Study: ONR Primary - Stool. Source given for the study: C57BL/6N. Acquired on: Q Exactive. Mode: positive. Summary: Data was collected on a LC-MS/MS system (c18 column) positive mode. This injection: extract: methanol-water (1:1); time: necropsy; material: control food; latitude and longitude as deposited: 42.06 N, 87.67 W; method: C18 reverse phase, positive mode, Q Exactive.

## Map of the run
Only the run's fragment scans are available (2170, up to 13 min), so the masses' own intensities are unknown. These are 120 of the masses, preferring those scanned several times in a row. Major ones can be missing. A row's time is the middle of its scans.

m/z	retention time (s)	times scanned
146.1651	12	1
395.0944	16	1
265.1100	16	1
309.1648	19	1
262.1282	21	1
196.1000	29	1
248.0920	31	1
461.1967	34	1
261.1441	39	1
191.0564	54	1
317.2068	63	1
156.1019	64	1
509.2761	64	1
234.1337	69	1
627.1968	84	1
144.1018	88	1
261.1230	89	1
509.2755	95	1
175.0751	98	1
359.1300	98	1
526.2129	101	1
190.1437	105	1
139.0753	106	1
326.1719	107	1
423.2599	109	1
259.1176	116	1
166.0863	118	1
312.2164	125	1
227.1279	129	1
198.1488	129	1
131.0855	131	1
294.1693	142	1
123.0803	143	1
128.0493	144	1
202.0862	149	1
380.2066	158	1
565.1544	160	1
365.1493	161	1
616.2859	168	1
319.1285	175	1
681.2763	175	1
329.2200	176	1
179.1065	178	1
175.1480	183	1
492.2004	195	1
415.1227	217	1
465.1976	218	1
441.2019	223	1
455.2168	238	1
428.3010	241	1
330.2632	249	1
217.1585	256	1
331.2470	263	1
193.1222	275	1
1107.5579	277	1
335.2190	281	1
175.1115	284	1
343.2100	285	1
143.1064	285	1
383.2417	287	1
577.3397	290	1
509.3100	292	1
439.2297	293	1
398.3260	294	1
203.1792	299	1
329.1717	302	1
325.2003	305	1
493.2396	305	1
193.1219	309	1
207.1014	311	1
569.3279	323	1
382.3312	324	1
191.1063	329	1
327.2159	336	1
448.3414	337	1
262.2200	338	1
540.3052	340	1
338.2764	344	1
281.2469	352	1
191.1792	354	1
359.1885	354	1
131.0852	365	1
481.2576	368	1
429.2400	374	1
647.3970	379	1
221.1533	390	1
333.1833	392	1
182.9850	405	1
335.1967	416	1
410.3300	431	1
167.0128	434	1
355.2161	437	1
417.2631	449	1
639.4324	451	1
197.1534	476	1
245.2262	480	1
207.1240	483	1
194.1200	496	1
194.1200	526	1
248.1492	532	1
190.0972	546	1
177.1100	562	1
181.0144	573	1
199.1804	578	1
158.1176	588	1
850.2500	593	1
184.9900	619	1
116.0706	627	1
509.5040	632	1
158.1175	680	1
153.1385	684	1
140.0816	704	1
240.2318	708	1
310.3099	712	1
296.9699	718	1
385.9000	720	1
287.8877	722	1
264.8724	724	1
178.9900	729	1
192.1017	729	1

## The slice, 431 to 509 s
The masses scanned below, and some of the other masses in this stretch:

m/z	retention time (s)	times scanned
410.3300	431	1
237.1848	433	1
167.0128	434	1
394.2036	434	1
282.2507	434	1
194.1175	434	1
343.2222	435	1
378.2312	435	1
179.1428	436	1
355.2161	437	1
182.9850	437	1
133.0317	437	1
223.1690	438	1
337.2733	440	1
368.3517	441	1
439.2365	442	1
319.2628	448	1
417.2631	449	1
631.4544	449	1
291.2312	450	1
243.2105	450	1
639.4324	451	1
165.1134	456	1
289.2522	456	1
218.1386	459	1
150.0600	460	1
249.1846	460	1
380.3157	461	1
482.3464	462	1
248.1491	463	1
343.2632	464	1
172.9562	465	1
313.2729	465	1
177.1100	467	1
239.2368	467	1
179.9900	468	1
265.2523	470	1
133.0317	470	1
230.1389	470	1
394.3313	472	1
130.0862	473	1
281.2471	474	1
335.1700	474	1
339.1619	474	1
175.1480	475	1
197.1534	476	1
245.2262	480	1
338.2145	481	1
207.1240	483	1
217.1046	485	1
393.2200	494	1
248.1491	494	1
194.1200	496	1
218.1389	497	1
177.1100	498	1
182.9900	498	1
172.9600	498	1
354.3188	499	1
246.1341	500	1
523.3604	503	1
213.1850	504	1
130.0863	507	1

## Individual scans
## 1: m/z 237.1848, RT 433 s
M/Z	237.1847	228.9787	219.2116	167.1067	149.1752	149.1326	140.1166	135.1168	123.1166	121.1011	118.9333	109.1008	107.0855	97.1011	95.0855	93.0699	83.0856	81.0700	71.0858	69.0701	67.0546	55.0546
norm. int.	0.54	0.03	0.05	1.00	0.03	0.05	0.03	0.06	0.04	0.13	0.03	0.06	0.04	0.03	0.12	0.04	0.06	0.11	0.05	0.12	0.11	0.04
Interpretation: Assigned product ions: 167.1067 C10H15O2+, 121.1011 C9H13+. Ion C15H25O2+, likely [M+H]+ of C15H24O2; structure open. Confidence 0.82.

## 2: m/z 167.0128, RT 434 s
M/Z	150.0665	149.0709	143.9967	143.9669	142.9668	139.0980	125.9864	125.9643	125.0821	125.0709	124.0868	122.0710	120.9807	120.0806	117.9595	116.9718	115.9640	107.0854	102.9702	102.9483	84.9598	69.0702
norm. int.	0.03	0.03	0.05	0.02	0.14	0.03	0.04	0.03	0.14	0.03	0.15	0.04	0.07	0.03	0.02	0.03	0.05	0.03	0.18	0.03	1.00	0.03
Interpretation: Reads as calcium adduct ion (CaC5H7N2O2+). Confidence 0.86.

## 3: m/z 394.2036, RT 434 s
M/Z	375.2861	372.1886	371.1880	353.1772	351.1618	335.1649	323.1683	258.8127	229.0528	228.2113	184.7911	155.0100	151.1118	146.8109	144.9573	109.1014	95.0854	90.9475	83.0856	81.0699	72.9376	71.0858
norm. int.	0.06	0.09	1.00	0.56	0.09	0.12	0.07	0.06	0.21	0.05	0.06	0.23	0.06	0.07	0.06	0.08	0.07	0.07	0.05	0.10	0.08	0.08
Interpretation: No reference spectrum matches. No formula scored well. Low-mass fragments fit 151.1118 C10H15O+, 109.1014 C8H13+, 95.0854 C7H11+, 81.0699 C6H9+, 71.0858 C5H11+.

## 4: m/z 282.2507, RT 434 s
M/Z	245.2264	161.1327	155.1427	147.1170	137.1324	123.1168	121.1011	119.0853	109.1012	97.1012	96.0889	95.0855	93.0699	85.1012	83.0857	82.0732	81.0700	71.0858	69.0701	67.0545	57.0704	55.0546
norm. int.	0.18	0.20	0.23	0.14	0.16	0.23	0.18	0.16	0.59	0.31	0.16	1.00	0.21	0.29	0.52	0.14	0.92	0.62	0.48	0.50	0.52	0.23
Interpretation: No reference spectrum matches. No formula scored well. Low-mass fragments fit 81.0700 C6H9+, 71.0858 C5H11+, 69.0701 C5H9+, 67.0545 C5H7+, 57.0704 C4H9+.

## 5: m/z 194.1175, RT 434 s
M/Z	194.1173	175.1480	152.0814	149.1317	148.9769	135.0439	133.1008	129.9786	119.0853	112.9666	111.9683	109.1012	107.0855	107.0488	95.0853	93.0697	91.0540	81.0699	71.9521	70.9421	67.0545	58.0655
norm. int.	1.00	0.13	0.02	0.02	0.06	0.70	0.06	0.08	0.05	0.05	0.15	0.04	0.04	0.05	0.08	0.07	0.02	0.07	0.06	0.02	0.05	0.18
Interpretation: Ion C11H16NO2+, likely [M+H]+ of C11H15NO2; structure open. Confidence 0.78.

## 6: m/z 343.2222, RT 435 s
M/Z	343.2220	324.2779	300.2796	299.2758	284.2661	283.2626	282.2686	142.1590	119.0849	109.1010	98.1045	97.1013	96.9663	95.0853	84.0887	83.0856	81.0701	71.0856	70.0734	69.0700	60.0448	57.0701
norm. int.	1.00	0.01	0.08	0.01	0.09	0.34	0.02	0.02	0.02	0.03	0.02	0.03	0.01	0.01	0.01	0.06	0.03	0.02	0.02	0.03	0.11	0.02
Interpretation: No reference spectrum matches. No formula scored well. Low-mass fragments fit 109.1010 C8H13+, 97.1013 C7H13+, 83.0856 C6H11+, 69.0700 C5H9+, 60.0448 C2H6NO+.

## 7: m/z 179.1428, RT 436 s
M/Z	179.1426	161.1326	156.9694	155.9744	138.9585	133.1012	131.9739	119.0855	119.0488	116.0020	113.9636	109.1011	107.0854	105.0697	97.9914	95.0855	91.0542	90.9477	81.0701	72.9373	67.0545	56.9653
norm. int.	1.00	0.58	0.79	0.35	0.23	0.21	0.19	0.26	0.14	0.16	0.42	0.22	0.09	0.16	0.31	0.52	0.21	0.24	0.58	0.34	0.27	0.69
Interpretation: Ion C12H19O+, likely [M+H]+ of C12H18O; structure open.

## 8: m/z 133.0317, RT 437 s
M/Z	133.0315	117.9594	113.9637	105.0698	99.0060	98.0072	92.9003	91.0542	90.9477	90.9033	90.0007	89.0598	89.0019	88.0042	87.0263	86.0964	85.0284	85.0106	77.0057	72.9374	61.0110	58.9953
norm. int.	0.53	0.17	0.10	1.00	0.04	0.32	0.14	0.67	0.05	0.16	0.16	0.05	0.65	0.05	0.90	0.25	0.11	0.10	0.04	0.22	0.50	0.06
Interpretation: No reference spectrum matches. No formula scored well. Precursor loses CH2O2 to 87.0263, CH4S to 85.0284. Low-mass fragments fit 85.0284 C4H5O2+.

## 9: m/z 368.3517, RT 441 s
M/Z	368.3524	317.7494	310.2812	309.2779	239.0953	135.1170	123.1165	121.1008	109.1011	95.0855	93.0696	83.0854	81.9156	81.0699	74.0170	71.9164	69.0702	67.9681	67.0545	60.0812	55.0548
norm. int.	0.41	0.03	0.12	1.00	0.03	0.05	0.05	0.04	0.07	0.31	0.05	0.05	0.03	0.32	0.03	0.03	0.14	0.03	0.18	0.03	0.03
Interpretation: A weak lead: FA 18:1 ester of choline, C23H46NO2, [M]+. Confidence 0.62.

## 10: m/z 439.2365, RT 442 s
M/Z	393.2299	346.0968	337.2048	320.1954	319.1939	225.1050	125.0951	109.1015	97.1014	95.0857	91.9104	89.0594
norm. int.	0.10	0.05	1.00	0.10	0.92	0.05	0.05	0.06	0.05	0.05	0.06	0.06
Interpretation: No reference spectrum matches. No formula scored well. Low-mass fragments fit 109.1015 C8H13+, 97.1014 C7H13+, 95.0857 C7H11+, 89.0594 C4H9O2+.

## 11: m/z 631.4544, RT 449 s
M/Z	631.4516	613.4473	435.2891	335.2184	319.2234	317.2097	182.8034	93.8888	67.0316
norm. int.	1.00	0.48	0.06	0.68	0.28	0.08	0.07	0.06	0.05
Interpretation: Ion C36H64NaO7+, likely [M+Na]+ of C36H64O7; structure open. Confidence 0.90. Class: Fatty Acyls. This scan alone may not settle the call.

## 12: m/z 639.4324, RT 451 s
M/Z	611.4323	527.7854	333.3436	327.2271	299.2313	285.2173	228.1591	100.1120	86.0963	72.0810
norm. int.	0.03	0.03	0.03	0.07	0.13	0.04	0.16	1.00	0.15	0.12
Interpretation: Ion C33H59N4O8+, likely [M+H]+ of C33H58N4O8; structure open. This scan alone may not settle the call. Confidence 0.76.
Structure candidates for C33H58N4O8 [M+H]+, most likely first: Sporidesmolide-I, CC(C)CC1N=C(O)C(C(C)C)N=C(O)C(C(C)C)OC(=O)C(CC(C)C)N(C)C(=O)C(C(C)C)N=C(O)C(C(C)C)OC1=O, p=24% | CC(C)CC1NC(=O)C(C(C)C)NC(=O)CC(C)COC(=O)C(CC(C)C)N(C)C(=O)C(C(C)C)NC(=O)C(C(C)C)OC1=O, p=11% | not listed, p=65%

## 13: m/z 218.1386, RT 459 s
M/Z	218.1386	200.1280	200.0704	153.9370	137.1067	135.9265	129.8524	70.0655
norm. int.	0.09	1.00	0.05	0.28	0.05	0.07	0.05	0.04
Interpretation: Tentative composition C10H20NO4+. This ion alone may not settle the call. Confidence 0.86.

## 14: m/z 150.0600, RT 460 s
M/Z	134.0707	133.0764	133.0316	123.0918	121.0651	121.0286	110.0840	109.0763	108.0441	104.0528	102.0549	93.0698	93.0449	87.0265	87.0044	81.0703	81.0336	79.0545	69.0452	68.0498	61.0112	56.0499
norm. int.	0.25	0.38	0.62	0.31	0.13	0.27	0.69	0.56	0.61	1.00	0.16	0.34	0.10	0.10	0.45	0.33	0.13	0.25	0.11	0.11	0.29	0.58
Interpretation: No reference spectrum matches. No formula scored well. Low-mass fragments fit 102.0549 C4H8NO2+, 56.0499 C3H6N+.

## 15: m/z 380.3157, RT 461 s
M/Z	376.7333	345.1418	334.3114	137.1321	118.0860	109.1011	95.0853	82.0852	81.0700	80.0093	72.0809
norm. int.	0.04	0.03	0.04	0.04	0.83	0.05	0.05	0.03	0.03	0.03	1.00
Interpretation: Peaks explained: 118.0860 C5H12NO2+, 72.0809 C4H10N+. Ion C23H42NO3+, likely [M+H]+ of C23H41NO3; structure open. Confidence 0.96. Class: Carboxylic acids and derivatives.

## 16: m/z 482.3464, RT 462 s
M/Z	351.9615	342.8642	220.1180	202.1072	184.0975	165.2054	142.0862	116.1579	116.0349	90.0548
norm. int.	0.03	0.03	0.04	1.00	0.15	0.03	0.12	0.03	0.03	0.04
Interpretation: Ion C27H48NO6+, likely [M+H]+ of C27H47NO6; structure open. Confidence 0.93.

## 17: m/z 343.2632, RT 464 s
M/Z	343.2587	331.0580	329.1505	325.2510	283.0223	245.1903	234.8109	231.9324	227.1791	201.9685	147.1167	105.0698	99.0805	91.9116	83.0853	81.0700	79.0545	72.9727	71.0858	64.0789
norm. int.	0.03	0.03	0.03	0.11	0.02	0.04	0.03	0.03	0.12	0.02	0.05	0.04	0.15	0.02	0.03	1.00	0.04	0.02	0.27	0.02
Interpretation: Tentative composition C23H35O2+. This ion alone may not settle the call. Confidence 0.53.

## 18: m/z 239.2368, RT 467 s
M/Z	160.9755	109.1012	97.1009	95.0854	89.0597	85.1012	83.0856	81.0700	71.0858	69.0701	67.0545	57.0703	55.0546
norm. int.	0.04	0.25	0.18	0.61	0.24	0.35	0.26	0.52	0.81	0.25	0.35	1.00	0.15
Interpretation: Composition C16H31O+; not identified further. Confidence 1.00. Class: Fatty Acyls.

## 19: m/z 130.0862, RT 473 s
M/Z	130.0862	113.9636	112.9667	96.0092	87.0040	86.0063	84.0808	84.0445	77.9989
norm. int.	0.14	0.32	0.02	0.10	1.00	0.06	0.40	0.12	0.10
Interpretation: Tentative composition C6H12NO2+. Some main peaks are unassigned, so the spectrum may be mixed.

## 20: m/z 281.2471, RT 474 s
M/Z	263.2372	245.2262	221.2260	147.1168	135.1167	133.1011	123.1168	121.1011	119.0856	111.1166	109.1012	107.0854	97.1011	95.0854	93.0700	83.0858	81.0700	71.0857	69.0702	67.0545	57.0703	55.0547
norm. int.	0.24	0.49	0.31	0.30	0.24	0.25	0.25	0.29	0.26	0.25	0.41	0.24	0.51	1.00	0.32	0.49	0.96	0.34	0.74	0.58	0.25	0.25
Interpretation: [M+H]+ of FA 18:2, C18H32O2; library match, given at the level the spectrum supports. The chain is known only by its carbons and double bonds. Class: fatty acid.

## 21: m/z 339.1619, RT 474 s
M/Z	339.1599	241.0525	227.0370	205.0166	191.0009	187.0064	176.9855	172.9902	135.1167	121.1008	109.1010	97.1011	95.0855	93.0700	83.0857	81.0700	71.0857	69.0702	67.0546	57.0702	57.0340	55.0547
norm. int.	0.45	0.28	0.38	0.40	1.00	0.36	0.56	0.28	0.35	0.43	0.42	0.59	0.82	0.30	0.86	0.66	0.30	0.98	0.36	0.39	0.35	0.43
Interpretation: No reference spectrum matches. No formula scored well. Low-mass fragments fit 97.1011 C7H13+, 95.0855 C7H11+, 83.0857 C6H11+, 81.0700 C6H9+, 69.0702 C5H9+.

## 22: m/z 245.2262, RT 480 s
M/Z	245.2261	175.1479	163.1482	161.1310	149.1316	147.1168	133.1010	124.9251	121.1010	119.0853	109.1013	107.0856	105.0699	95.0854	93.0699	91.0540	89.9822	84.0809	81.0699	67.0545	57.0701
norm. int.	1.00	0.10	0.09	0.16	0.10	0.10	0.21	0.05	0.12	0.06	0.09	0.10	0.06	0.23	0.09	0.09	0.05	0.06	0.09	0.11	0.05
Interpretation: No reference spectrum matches. No formula scored well. Low-mass fragments fit 147.1168 C11H15+, 133.1010 C10H13+, 121.1010 C9H13+, 95.0854 C7H11+, 67.0545 C5H7+.

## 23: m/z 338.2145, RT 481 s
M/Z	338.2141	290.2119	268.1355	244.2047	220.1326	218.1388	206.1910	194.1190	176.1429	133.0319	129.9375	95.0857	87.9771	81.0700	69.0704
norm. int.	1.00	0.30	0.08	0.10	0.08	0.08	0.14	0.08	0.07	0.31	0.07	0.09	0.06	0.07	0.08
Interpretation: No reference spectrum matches. No formula scored well. Precursor loses CH4S to 290.2119. Low-mass fragments fit 95.0857 C7H11+, 81.0700 C6H9+, 69.0704 C5H9+.

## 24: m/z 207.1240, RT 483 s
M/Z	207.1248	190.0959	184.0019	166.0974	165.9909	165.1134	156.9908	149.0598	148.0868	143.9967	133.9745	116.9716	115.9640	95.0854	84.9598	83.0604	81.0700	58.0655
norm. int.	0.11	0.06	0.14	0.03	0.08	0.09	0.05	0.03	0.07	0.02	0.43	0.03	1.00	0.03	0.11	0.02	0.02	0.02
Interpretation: Tentative composition C10H15N4O+. This ion alone may not settle the call. Some main peaks are unassigned, so the spectrum may be mixed.

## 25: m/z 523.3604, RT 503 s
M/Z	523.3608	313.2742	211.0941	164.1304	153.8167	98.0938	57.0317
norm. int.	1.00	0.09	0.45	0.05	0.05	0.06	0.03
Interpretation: Tentative composition C28H52NaO7+.

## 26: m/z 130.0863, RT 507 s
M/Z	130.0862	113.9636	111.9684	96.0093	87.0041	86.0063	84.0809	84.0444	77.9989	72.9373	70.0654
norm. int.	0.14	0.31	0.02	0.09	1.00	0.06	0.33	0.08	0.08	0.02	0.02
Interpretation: Fragments: 84.0809 C5H10N+, 84.0444 C4H6NO+. Tentative composition C6H12NO2+. Some main peaks are unassigned, so the spectrum may be mixed.

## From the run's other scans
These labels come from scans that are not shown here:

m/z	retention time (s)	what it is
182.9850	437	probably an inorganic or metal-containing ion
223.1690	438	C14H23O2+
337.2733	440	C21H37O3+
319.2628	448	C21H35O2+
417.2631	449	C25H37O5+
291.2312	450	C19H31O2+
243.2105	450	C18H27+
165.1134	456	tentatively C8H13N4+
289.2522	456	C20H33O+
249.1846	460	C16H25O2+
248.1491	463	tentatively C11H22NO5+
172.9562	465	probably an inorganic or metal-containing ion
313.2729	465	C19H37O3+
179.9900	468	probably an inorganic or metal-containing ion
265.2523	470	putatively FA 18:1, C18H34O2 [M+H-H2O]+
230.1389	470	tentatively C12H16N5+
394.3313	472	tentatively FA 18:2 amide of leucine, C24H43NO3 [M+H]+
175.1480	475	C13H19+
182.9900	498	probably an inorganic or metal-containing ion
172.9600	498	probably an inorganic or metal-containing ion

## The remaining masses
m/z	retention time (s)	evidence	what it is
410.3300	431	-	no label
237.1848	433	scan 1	probably C15H24O2 [M+H]+
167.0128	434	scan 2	probably a calcium adduct ion
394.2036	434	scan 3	no label
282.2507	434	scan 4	no label
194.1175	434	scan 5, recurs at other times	probably C11H15NO2 [M+H]+ (perhaps background, or a peak's tail)
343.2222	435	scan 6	no label
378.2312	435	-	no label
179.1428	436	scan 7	probably C12H18O [M+H]+
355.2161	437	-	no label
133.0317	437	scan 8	no label
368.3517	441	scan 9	tentatively FA 18:1 ester of choline, C23H46NO2 [M]+
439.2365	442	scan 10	no label
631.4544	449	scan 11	probably C36H64O7 [M+Na]+
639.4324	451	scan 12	probably C33H58N4O8 [M+H]+
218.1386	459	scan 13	tentatively C10H20NO4+
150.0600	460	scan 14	no label
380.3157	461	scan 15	probably C23H41NO3 [M+H]+
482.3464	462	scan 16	probably C27H47NO6 [M+H]+
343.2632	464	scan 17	tentatively C23H35O2+
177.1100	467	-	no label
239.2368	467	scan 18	C16H31O+
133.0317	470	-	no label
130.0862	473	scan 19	tentatively C6H12NO2+ (the spectrum may be mixed)
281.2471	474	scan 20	putatively FA 18:2, C18H32O2 [M+H]+
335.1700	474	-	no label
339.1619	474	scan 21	no label
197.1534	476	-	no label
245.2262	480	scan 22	no label
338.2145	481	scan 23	no label
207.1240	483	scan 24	tentatively C10H15N4O+ (the spectrum may be mixed)
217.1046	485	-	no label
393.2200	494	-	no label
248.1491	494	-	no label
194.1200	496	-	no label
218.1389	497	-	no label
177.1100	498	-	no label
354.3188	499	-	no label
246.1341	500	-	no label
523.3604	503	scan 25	tentatively C28H52NaO7+
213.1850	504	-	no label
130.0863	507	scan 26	tentatively C6H12NO2+ (the spectrum may be mixed)